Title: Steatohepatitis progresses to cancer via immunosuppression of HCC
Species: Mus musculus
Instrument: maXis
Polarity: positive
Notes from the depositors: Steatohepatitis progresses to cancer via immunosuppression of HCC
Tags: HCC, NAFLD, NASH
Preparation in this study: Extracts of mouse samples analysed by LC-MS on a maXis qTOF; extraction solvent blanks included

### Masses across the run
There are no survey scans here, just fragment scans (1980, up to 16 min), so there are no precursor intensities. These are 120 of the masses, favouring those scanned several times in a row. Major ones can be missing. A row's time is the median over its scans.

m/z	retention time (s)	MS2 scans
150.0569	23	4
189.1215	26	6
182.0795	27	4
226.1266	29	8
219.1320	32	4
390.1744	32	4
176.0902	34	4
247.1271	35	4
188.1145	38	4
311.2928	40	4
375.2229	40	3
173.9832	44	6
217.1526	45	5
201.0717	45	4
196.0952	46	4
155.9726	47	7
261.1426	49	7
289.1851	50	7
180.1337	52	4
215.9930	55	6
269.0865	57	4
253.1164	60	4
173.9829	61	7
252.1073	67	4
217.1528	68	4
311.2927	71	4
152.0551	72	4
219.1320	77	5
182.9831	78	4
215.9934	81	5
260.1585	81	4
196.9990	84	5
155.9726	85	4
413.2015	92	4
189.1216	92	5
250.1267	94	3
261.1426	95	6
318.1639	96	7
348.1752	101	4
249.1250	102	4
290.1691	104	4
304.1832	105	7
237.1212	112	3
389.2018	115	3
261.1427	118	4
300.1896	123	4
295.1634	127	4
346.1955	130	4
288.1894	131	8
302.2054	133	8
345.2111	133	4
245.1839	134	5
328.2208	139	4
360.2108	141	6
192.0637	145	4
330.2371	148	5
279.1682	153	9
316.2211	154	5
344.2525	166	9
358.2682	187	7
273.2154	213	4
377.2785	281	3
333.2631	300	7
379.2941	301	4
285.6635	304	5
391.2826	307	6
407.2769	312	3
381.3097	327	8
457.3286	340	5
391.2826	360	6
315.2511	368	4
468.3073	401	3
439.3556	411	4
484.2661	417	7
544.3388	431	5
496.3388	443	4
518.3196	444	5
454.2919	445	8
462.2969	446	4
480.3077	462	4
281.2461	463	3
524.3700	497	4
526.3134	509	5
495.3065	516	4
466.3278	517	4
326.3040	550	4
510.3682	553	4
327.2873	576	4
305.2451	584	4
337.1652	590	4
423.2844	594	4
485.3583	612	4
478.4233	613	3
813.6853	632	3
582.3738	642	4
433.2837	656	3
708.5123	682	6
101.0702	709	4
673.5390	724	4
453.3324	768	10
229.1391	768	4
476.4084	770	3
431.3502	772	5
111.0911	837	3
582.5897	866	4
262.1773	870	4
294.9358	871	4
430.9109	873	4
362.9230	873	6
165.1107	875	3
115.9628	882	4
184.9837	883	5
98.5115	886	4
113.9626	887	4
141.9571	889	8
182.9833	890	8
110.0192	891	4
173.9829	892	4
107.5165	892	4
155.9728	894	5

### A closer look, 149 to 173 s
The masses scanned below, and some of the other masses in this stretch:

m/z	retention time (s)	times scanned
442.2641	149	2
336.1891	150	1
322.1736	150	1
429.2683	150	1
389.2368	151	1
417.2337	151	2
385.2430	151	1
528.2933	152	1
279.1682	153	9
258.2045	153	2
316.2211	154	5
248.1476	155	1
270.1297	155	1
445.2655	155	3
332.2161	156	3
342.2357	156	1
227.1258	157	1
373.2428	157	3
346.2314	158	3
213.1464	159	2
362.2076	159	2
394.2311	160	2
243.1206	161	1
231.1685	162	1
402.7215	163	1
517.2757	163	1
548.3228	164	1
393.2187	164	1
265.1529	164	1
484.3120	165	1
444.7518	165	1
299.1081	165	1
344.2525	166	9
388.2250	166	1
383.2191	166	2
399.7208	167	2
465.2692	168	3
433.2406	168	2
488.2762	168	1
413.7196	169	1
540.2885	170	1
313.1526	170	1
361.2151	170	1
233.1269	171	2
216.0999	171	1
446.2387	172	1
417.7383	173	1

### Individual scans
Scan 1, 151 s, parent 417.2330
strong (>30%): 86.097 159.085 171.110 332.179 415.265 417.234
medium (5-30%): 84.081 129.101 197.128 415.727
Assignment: Best ion formula, uncertain: C18H33N4O7+. This scan alone may not settle the call.
Peak formulas, by exact mass:
84.081: C5H10N+
86.097: C5H12N+
129.101: C6H13N2O+
159.085: C5H11N4O2+
171.110: C8H15N2O2+
197.128: C10H17N2O2+
332.179: C14H26N3O6+ (loss of C4H7NO)
417.234: C18H33N4O7+ (precursor)

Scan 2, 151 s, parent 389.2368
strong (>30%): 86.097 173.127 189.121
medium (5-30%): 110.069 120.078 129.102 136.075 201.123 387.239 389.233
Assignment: Likely formula C17H32N4O6 ([M+H]+, ion C17H33N4O6+). This scan alone may not settle the call.
Peak formulas, by exact mass:
86.097: C5H12N+
110.069: C5H8N3+
120.078: C8H10N+
129.102: C6H13N2O+
136.075: C8H10NO+
173.127: C8H17N2O2+
189.121: C8H17N2O3+
201.123: C9H17N2O3+
389.233: C17H33N4O6+ (precursor)

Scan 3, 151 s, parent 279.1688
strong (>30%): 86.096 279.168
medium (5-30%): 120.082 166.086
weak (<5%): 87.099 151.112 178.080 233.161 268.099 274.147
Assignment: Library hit: H-Leu-Phe-OH; C15H22N2O3; [M+H]+; CC(C)CC(N)C(=O)NC(Cc1ccccc1)C(=O)O. Regioisomers cannot be ruled out by MS2.
Peak formulas, by exact mass:
86.096: C5H12N+
120.082: C8H10N+
166.086: C9H12NO2+
233.161: C14H21N2O+ (loss of CH2O2)
279.168: C15H23N2O3+ (precursor)

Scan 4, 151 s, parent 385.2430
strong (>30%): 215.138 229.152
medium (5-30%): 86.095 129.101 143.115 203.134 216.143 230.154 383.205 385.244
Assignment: Likely formula C18H32N4O5 ([M+H]+, ion C18H33N4O5+).
Peak formulas, by exact mass:
86.095: C5H12N+
129.101: C6H13N2O+
143.115: C7H15N2O+
215.138: C10H19N2O3+
229.152: C11H21N2O3+
385.244: C18H33N4O5+ (precursor)

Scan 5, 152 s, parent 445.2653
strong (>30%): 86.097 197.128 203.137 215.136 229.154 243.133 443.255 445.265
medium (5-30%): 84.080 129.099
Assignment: Likely formula C20H36N4O7 ([M+H]+, ion C20H37N4O7+). This scan alone may not settle the call.
Peak formulas, by exact mass:
84.080: C5H10N+
86.097: C5H12N+
197.128: C10H17N2O2+
203.137: C9H19N2O3+
215.136: C10H19N2O3+
229.154: C11H21N2O3+
243.133: C11H19N2O4+
445.265: C20H37N4O7+ (precursor)

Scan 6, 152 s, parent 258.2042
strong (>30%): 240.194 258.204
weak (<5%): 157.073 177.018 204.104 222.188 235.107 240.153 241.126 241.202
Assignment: Likely formula C14H27NO3 ([M+H]+, ion C14H28NO3+).
Peak formulas, by exact mass:
240.194: C14H26NO2+ (loss of H2O)
258.204: C14H28NO3+ (precursor)

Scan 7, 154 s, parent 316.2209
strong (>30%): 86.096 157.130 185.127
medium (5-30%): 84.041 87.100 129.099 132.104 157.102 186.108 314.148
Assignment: Likely formula C15H29N3O4 ([M+H]+, ion C15H30N3O4+).
Peak formulas, by exact mass:
86.096: C5H12N+
185.127: C9H17N2O2+
Candidates for C15H29N3O4 [M+H]+, with the chance of each:
Leu-Ala-Leu, CC(C)CC(N)C(=O)NC(C)C(=O)NC(CC(C)C)C(=O)O, p=0.14
Ala-Ile-Ile, CCC(C)C(NC(=O)C(NC(=O)C(C)N)C(C)CC)C(=O)O, p=0.07
Ile-Ala-Ile, CCC(C)C(N)C(=O)NC(C)C(=O)NC(C(=O)O)C(C)CC, p=0.07
Ala-Leu-Ile, CCC(C)C(NC(=O)C(CC(C)C)NC(=O)C(C)N)C(=O)O, p=0.05
other, p=0.67

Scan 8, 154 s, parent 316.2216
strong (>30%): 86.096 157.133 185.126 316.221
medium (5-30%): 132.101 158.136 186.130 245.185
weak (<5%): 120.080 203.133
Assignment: Likely formula C15H29N3O4 ([M+H]+, ion C15H30N3O4+).
Peak formulas, by exact mass:
86.096: C5H12N+
120.080: C8H10N+
132.101: C6H14NO2+
157.133: C8H17N2O+
185.126: C9H17N2O2+
245.185: C12H25N2O3+ (loss of C3H5NO)
316.221: C15H30N3O4+ (precursor)
Candidates for C15H29N3O4 [M+H]+, with the chance of each:
Ala-Ile-Ile, CCC(C)C(NC(=O)C(NC(=O)C(C)N)C(C)CC)C(=O)O, p=0.08
Ala-Ile-Leu, CCC(C)C(NC(=O)C(C)N)C(=O)NC(CC(C)C)C(=O)O, p=0.06
Ala-Leu-Ile, CCC(C)C(NC(=O)C(CC(C)C)NC(=O)C(C)N)C(=O)O, p=0.05
Ala-Leu-Leu, CC(C)CC(NC(=O)C(CC(C)C)NC(=O)C(C)N)C(=O)O, p=0.03
other, p=0.78

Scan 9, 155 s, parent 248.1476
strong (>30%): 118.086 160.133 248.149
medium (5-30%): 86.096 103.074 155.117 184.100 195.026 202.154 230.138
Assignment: Best ion formula, uncertain: C11H22NO5+.
Peak formulas, by exact mass:
86.096: C5H12N+
103.074: C5H11O2+
118.086: C5H12NO2+
160.133: C8H18NO2+ (loss of C3H4O3)
230.138: C11H20NO4+ (loss of H2O)
248.149: C11H22NO5+ (precursor)

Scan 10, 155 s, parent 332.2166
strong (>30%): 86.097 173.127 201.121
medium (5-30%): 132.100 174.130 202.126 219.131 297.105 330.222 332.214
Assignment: Likely formula C15H29N3O5 ([M+H]+, ion C15H30N3O5+).
Peak formulas, by exact mass:
86.097: C5H12N+
132.100: C6H14NO2+
173.127: C8H17N2O2+
201.121: C9H17N2O3+
219.131: C9H19N2O4+
332.214: C15H30N3O5+ (precursor)
Candidates for C15H29N3O5 [M+H]+, with the chance of each:
Ser-Leu-Leu, CC(C)CC(NC(=O)C(CC(C)C)NC(=O)C(N)CO)C(=O)O, p=0.23
Ser-Leu-Ile, CCC(C)C(NC(=O)C(CC(C)C)NC(=O)C(N)CO)C(=O)O, p=0.09
Ser-Ile-Leu, CCC(C)C(NC(=O)C(N)CO)C(=O)NC(CC(C)C)C(=O)O, p=0.07
Ser-Ile-Ile, CCC(C)C(NC(=O)C(NC(=O)C(N)CO)C(C)CC)C(=O)O, p=0.05
other, p=0.56

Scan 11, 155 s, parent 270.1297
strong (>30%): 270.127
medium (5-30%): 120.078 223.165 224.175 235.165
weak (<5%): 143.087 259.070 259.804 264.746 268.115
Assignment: Best ion formula, uncertain: C11H21NNaO5+. Another ion of the same compound would help confirm this.

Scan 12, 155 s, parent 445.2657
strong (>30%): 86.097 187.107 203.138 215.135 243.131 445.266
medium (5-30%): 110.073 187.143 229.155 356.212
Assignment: Likely formula C20H36N4O7 ([M+H]+, ion C20H37N4O7+).
Peak formulas, by exact mass:
86.097: C5H12N+
187.107: C8H15N2O3+
187.143: C9H19N2O2+
203.138: C9H19N2O3+
215.135: C10H19N2O3+
356.212: C17H30N3O5+ (loss of C3H7NO2)
445.266: C20H37N4O7+ (precursor)

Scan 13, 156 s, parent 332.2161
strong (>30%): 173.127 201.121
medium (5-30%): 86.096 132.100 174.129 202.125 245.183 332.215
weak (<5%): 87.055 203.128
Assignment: Likely formula C15H29N3O5 ([M+H]+, ion C15H30N3O5+). Likely class: Carboxylic acids and derivatives.
Peak formulas, by exact mass:
86.096: C5H12N+
132.100: C6H14NO2+
173.127: C8H17N2O2+
201.121: C9H17N2O3+
245.183: C12H25N2O3+ (loss of C3H5NO2)
332.215: C15H30N3O5+ (precursor)
Candidates for C15H29N3O5 [M+H]+, with the chance of each:
Ser-Leu-Leu, CC(C)CC(NC(=O)C(CC(C)C)NC(=O)C(N)CO)C(=O)O, p=0.23
Ser-Leu-Ile, CCC(C)C(NC(=O)C(CC(C)C)NC(=O)C(N)CO)C(=O)O, p=0.09
Ser-Ile-Leu, CCC(C)C(NC(=O)C(N)CO)C(=O)NC(CC(C)C)C(=O)O, p=0.07
Ser-Ile-Ile, CCC(C)C(NC(=O)C(NC(=O)C(N)CO)C(C)CC)C(=O)O, p=0.05
other, p=0.56

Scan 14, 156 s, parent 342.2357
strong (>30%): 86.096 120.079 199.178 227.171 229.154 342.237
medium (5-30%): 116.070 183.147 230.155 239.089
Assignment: Likely diprotin A, CCC(C)C(N)C(=O)N1CCCC1C(=O)NC(C(=O)O)C(C)CC or a close isomer (C17H31N3O4, [M+H]+).
Peak formulas, by exact mass:
86.096: C5H12N+
116.070: C5H10NO2+
120.079: C8H10N+
183.147: C10H19N2O+
199.178: C11H23N2O+
229.154: C11H21N2O3+
342.237: C17H32N3O4+ (precursor)
Candidates for C17H31N3O4 [M+H]+, with the chance of each:
diprotin A, CCC(C)C(N)C(=O)N1CCCC1C(=O)NC(C(=O)O)C(C)CC, p=0.31
Leu-Pro-Ile, CCC(C)C(NC(=O)C1CCCN1C(=O)C(N)CC(C)C)C(=O)O, p=0.06
Ile-Pro-Leu, CCC(C)C(N)C(=O)N1CCCC1C(=O)NC(CC(C)C)C(=O)O, p=0.04
Leu-Pro-Leu, CC(C)CC(N)C(=O)N1CCCC1C(=O)NC(CC(C)C)C(=O)O, p=0.03
other, p=0.56

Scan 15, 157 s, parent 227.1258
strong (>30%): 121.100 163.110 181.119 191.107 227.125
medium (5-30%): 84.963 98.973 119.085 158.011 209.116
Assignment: Ion formula C12H19O4+; adduct and structure open.
Peak formulas, by exact mass:
119.085: C9H11+
121.100: C9H13+
163.110: C11H15O+ (loss of CH2O2 + H2O)
191.107: C12H15O2+ (loss of 2 H2O)
209.116: C12H17O3+ (loss of H2O)
227.125: C12H19O4+ (precursor)
Candidates for C12H18O4 [M+H]+, with the chance of each:
3,7-Dimethyl-2E,6E-decadien-1,10-dioic acid, CC(=CC(=O)O)CCC=C(C)CCC(=O)O, p=0.17
other, p=0.83

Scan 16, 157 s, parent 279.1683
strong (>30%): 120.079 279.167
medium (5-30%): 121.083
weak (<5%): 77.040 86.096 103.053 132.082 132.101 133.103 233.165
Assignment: Level 2: H-Phe-Leu-OH | C15H22N2O3 | [M+H]+ | C(N)(Cc1ccccc1)C(=O)NC(CC(C)C)C(=O)O Ambiguous: Phenylalanylisoleucine (CCC(C)C(NC(=O)C(N)Cc1ccccc1)C(=O)O) fits too.
Peak formulas, by exact mass:
86.096: C5H12N+
103.053: C8H7+
120.079: C8H10N+
132.101: C6H14NO2+
233.165: C14H21N2O+ (loss of CH2O2)
279.167: C15H23N2O3+ (precursor)

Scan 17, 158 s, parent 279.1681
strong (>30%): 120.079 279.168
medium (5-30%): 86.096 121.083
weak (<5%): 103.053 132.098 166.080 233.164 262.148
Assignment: Level 2: H-Phe-Leu-OH | C15H22N2O3 | [M+H]+ | CC(C)CC(NC(=O)C(N)Cc1ccccc1)C(=O)O Alternative with the same formula: Phenylalanylisoleucine (CCC(C)C(NC(=O)C(N)Cc1ccccc1)C(=O)O).
Peak formulas, by exact mass:
86.096: C5H12N+
103.053: C8H7+
120.079: C8H10N+
233.164: C14H21N2O+ (loss of CH2O2)
279.168: C15H23N2O3+ (precursor)

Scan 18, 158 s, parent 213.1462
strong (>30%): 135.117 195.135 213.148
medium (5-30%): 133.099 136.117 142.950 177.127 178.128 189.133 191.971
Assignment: Likely formula C12H20O3 ([M+H]+, ion C12H21O3+).
Peak formulas, by exact mass:
133.099: C10H13+
135.117: C10H15+ (loss of C2H6O3)
177.127: C12H17O+ (loss of 2 H2O)
195.135: C12H19O2+ (loss of H2O)
213.148: C12H21O3+ (precursor)
Candidates for C12H20O3 [M+H]+, with the chance of each:
cucurbic acid, CCC=CCC1C(O)CCC1CC(=O)O, p=0.26
other, p=0.74

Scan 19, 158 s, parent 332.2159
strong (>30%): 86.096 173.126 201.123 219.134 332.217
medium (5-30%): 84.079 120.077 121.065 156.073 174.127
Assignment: Best ion formula, uncertain: C15H30N3O5+.
Peak formulas, by exact mass:
84.079: C5H10N+
86.096: C5H12N+
121.065: C8H9O+
173.126: C8H17N2O2+
201.123: C9H17N2O3+
219.134: C9H19N2O4+
332.217: C15H30N3O5+ (precursor)
Candidates for C15H29N3O5 [M+H]+, with the chance of each:
Ser-Leu-Leu, CC(C)CC(NC(=O)C(CC(C)C)NC(=O)C(N)CO)C(=O)O, p=0.12
Ser-Ile-Leu, CCC(C)C(NC(=O)C(N)CO)C(=O)NC(CC(C)C)C(=O)O, p=0.08
Leu-Ser-Leu, CC(C)CC(N)C(=O)NC(CO)C(=O)NC(CC(C)C)C(=O)O, p=0.07
Ile-Ser-Ile, CCC(C)C(N)C(=O)NC(CO)C(=O)NC(C(=O)O)C(C)CC, p=0.06
Ser-Ile-Ile, CCC(C)C(NC(=O)C(NC(=O)C(N)CO)C(C)CC)C(=O)O, p=0.05
other, p=0.62

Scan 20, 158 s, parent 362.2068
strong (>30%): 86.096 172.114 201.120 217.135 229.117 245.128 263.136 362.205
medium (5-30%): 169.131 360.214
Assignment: Best ion formula, uncertain: C19H28N3O4+. This scan alone may not settle the call.
Peak formulas, by exact mass:
86.096: C5H12N+
169.131: C9H17N2O+
201.120: C9H17N2O3+
229.117: C10H17N2O4+
245.128: C14H17N2O2+
263.136: C14H19N2O3+ (loss of C5H9NO)
362.205: C19H28N3O4+ (precursor)
Candidates for C19H27N3O4 [M+H]+, with the chance of each:
Val-Phe-Pro, CC(C)C(N)C(=O)NC(Cc1ccccc1)C(=O)N1CCCC1C(=O)O, p=0.07
Phe-Val-Pro, CC(C)C(NC(=O)C(N)Cc1ccccc1)C(=O)N1CCCC1C(=O)O, p=0.06
Phe-Pro-Val, CC(C)C(NC(=O)C1CCCN1C(=O)C(N)Cc1ccccc1)C(=O)O, p=0.05
CCCC(N)C(=O)NC(Cc1ccccc1)C(=O)N1CCCC1C(=O)O (in silico), p=0.03
other, p=0.79

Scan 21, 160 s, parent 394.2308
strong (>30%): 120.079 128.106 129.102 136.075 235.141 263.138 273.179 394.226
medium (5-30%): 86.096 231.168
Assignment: Best ion formula, uncertain: C20H32N3O5+.
Peak formulas, by exact mass:
86.096: C5H12N+
120.079: C8H10N+
128.106: C7H14NO+
129.102: C6H13N2O+
136.075: C8H10NO+
231.168: C11H23N2O3+
235.141: C13H19N2O2+
263.138: C14H19N2O3+
273.179: C13H25N2O4+
Candidates for C20H31N3O5 [M+H]+, with the chance of each:
Tyr-Val-Leu, CC(C)CC(NC(=O)C(NC(=O)C(N)Cc1ccc(O)cc1)C(C)C)C(=O)O, p=0.21
Tyr-Val-Ile, CCC(C)C(NC(=O)C(NC(=O)C(N)Cc1ccc(O)cc1)C(C)C)C(=O)O, p=0.08
CCCCC(NC(=O)C(NC(=O)C(N)Cc1ccc(O)cc1)C(C)C)C(=O)O, p=0.03
other, p=0.68

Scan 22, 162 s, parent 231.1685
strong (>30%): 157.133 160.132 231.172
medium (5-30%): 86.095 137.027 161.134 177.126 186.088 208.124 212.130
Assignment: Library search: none. Candidate ion formulas, none certain: C11H23N2O3+, score 0.21. By mass alone: 86.095 C5H12N+.

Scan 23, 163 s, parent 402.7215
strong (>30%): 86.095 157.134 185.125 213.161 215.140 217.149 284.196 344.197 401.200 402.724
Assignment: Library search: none. No formula scored well. By mass alone: 157.134 C8H17N2O+, 86.095 C5H12N+.

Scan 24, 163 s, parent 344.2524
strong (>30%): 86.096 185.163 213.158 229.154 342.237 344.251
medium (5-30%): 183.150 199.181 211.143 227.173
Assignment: Likely formula C17H33N3O4 ([M+H]+, ion C17H34N3O4+).
Peak formulas, by exact mass:
86.096: C5H12N+
185.163: C10H21N2O+
199.181: C11H23N2O+
211.143: C11H19N2O2+
213.158: C11H21N2O2+
227.173: C12H23N2O2+
229.154: C11H21N2O3+
344.251: C17H34N3O4+ (precursor)

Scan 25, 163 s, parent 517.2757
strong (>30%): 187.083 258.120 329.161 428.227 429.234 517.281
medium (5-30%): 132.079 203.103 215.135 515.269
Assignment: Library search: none. No formula scored well.

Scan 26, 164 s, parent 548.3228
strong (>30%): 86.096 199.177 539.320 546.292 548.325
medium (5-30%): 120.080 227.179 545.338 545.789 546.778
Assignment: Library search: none. No formula scored well. By mass alone: 86.096 C5H12N+.

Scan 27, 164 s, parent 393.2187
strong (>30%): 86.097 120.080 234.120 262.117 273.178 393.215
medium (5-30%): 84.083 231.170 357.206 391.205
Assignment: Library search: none. No formula scored well. Losses from the precursor: C6H10O5 to 231.170. By mass alone: 86.097 C5H12N+.

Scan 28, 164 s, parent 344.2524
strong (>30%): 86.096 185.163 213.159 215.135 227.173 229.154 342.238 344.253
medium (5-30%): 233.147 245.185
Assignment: Likely formula C17H33N3O4 ([M+H]+, ion C17H34N3O4+).
Peak formulas, by exact mass:
86.096: C5H12N+
185.163: C10H21N2O+
213.159: C11H21N2O2+
215.135: C10H19N2O3+
227.173: C12H23N2O2+
229.154: C11H21N2O3+
233.147: C10H21N2O4+
245.185: C12H25N2O3+ (loss of C5H9NO)
344.253: C17H34N3O4+ (precursor)

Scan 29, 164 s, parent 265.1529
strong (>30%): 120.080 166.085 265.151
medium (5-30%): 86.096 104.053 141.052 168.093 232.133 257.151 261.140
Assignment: Best ion formula, uncertain: C14H21N2O3+. This scan alone may not settle the call.

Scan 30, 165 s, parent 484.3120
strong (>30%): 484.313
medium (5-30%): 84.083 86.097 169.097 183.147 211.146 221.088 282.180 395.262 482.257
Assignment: Likely formula C23H41N5O6 ([M+H]+, ion C23H42N5O6+). Likely class: Polypeptides. This scan alone may not settle the call.
Peak formulas, by exact mass:
86.097: C5H12N+
169.097: C8H13N2O2+
183.147: C10H19N2O+
211.146: C16H19+
282.180: C14H24N3O3+
395.262: C20H35N4O4+ (loss of C3H7NO2)
484.313: C23H42N5O6+ (precursor)

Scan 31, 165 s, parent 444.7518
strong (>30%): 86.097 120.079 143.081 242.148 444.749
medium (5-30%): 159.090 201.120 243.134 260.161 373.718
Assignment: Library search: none. No formula scored well. By mass alone: 86.097 C5H12N+.

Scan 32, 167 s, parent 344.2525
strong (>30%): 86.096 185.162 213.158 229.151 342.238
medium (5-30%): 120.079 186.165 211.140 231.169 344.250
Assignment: Likely formula C17H33N3O4 ([M+H]+, ion C17H34N3O4+).
Peak formulas, by exact mass:
86.096: C5H12N+
120.079: C8H10N+
185.162: C10H21N2O+
213.158: C11H21N2O2+
229.151: C11H21N2O3+
231.169: C11H23N2O3+
344.250: C17H34N3O4+ (precursor)

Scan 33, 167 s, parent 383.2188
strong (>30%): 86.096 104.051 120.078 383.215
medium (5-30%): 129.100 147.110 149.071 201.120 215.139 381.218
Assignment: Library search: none. No formula scored well. By mass alone: 147.110 C6H15N2O2+, 86.096 C5H12N+.

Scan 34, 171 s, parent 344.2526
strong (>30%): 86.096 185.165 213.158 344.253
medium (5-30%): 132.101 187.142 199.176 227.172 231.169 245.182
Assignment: Likely formula C17H33N3O4 ([M+H]+, ion C17H34N3O4+).
Peak formulas, by exact mass:
86.096: C5H12N+
132.101: C6H14NO2+
185.165: C10H21N2O+
187.142: C9H19N2O2+
213.158: C11H21N2O2+
227.172: C12H23N2O2+
231.169: C11H23N2O3+
245.182: C12H25N2O3+ (loss of C5H9NO)
344.253: C17H34N3O4+ (precursor)

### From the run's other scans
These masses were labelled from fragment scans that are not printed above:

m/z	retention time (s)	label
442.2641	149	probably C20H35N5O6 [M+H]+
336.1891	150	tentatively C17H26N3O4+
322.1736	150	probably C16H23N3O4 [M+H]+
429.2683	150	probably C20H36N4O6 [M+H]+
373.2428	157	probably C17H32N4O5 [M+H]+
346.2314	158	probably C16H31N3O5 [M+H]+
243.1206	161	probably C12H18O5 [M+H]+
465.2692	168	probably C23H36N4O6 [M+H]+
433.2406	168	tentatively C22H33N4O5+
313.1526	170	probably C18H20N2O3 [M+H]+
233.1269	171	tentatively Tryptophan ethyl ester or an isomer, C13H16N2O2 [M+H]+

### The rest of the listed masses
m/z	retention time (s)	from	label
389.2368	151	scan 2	probably C17H32N4O6 [M+H]+
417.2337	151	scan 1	tentatively C18H33N4O7+
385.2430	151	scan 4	probably C18H32N4O5 [M+H]+
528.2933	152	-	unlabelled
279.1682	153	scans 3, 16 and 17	putatively H-Leu-Phe-OH or an isomer, C15H22N2O3 [M+H]+
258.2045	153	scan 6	probably C14H27NO3 [M+H]+
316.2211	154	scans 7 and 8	probably C15H29N3O4 [M+H]+
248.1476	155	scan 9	tentatively C11H22NO5+
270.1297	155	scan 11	tentatively C11H21NNaO5+
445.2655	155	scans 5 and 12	probably C20H36N4O7 [M+H]+
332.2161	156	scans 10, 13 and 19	probably C15H29N3O5 [M+H]+
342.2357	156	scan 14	likely diprotin A or an isomer, C17H31N3O4 [M+H]+
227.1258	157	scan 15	C12H19O4+
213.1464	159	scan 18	probably C12H20O3 [M+H]+
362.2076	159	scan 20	tentatively C19H28N3O4+
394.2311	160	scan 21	tentatively C20H32N3O5+
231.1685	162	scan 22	unlabelled
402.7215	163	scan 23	unlabelled
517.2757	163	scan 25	unlabelled
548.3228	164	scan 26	unlabelled
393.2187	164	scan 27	unlabelled
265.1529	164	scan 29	tentatively C14H21N2O3+
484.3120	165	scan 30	probably C23H41N5O6 [M+H]+
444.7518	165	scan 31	unlabelled
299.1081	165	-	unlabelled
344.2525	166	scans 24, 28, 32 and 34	probably C17H33N3O4 [M+H]+
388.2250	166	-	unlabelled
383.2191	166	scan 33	unlabelled
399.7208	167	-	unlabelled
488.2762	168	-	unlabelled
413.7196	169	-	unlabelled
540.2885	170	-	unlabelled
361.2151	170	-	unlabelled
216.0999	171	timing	probably [M+H-NH3]+ of the molecule that gives 233.1269 (tentatively Tryptophan ethyl ester or an isomer)
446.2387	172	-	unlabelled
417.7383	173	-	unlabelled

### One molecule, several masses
- At 171 s, 2 masses probably come from one molecule, tentatively Tryptophan ethyl ester or an isomer (C13H16N2O2): 233.1269 [M+H]+ and 216.0999 [M+H-NH3]+.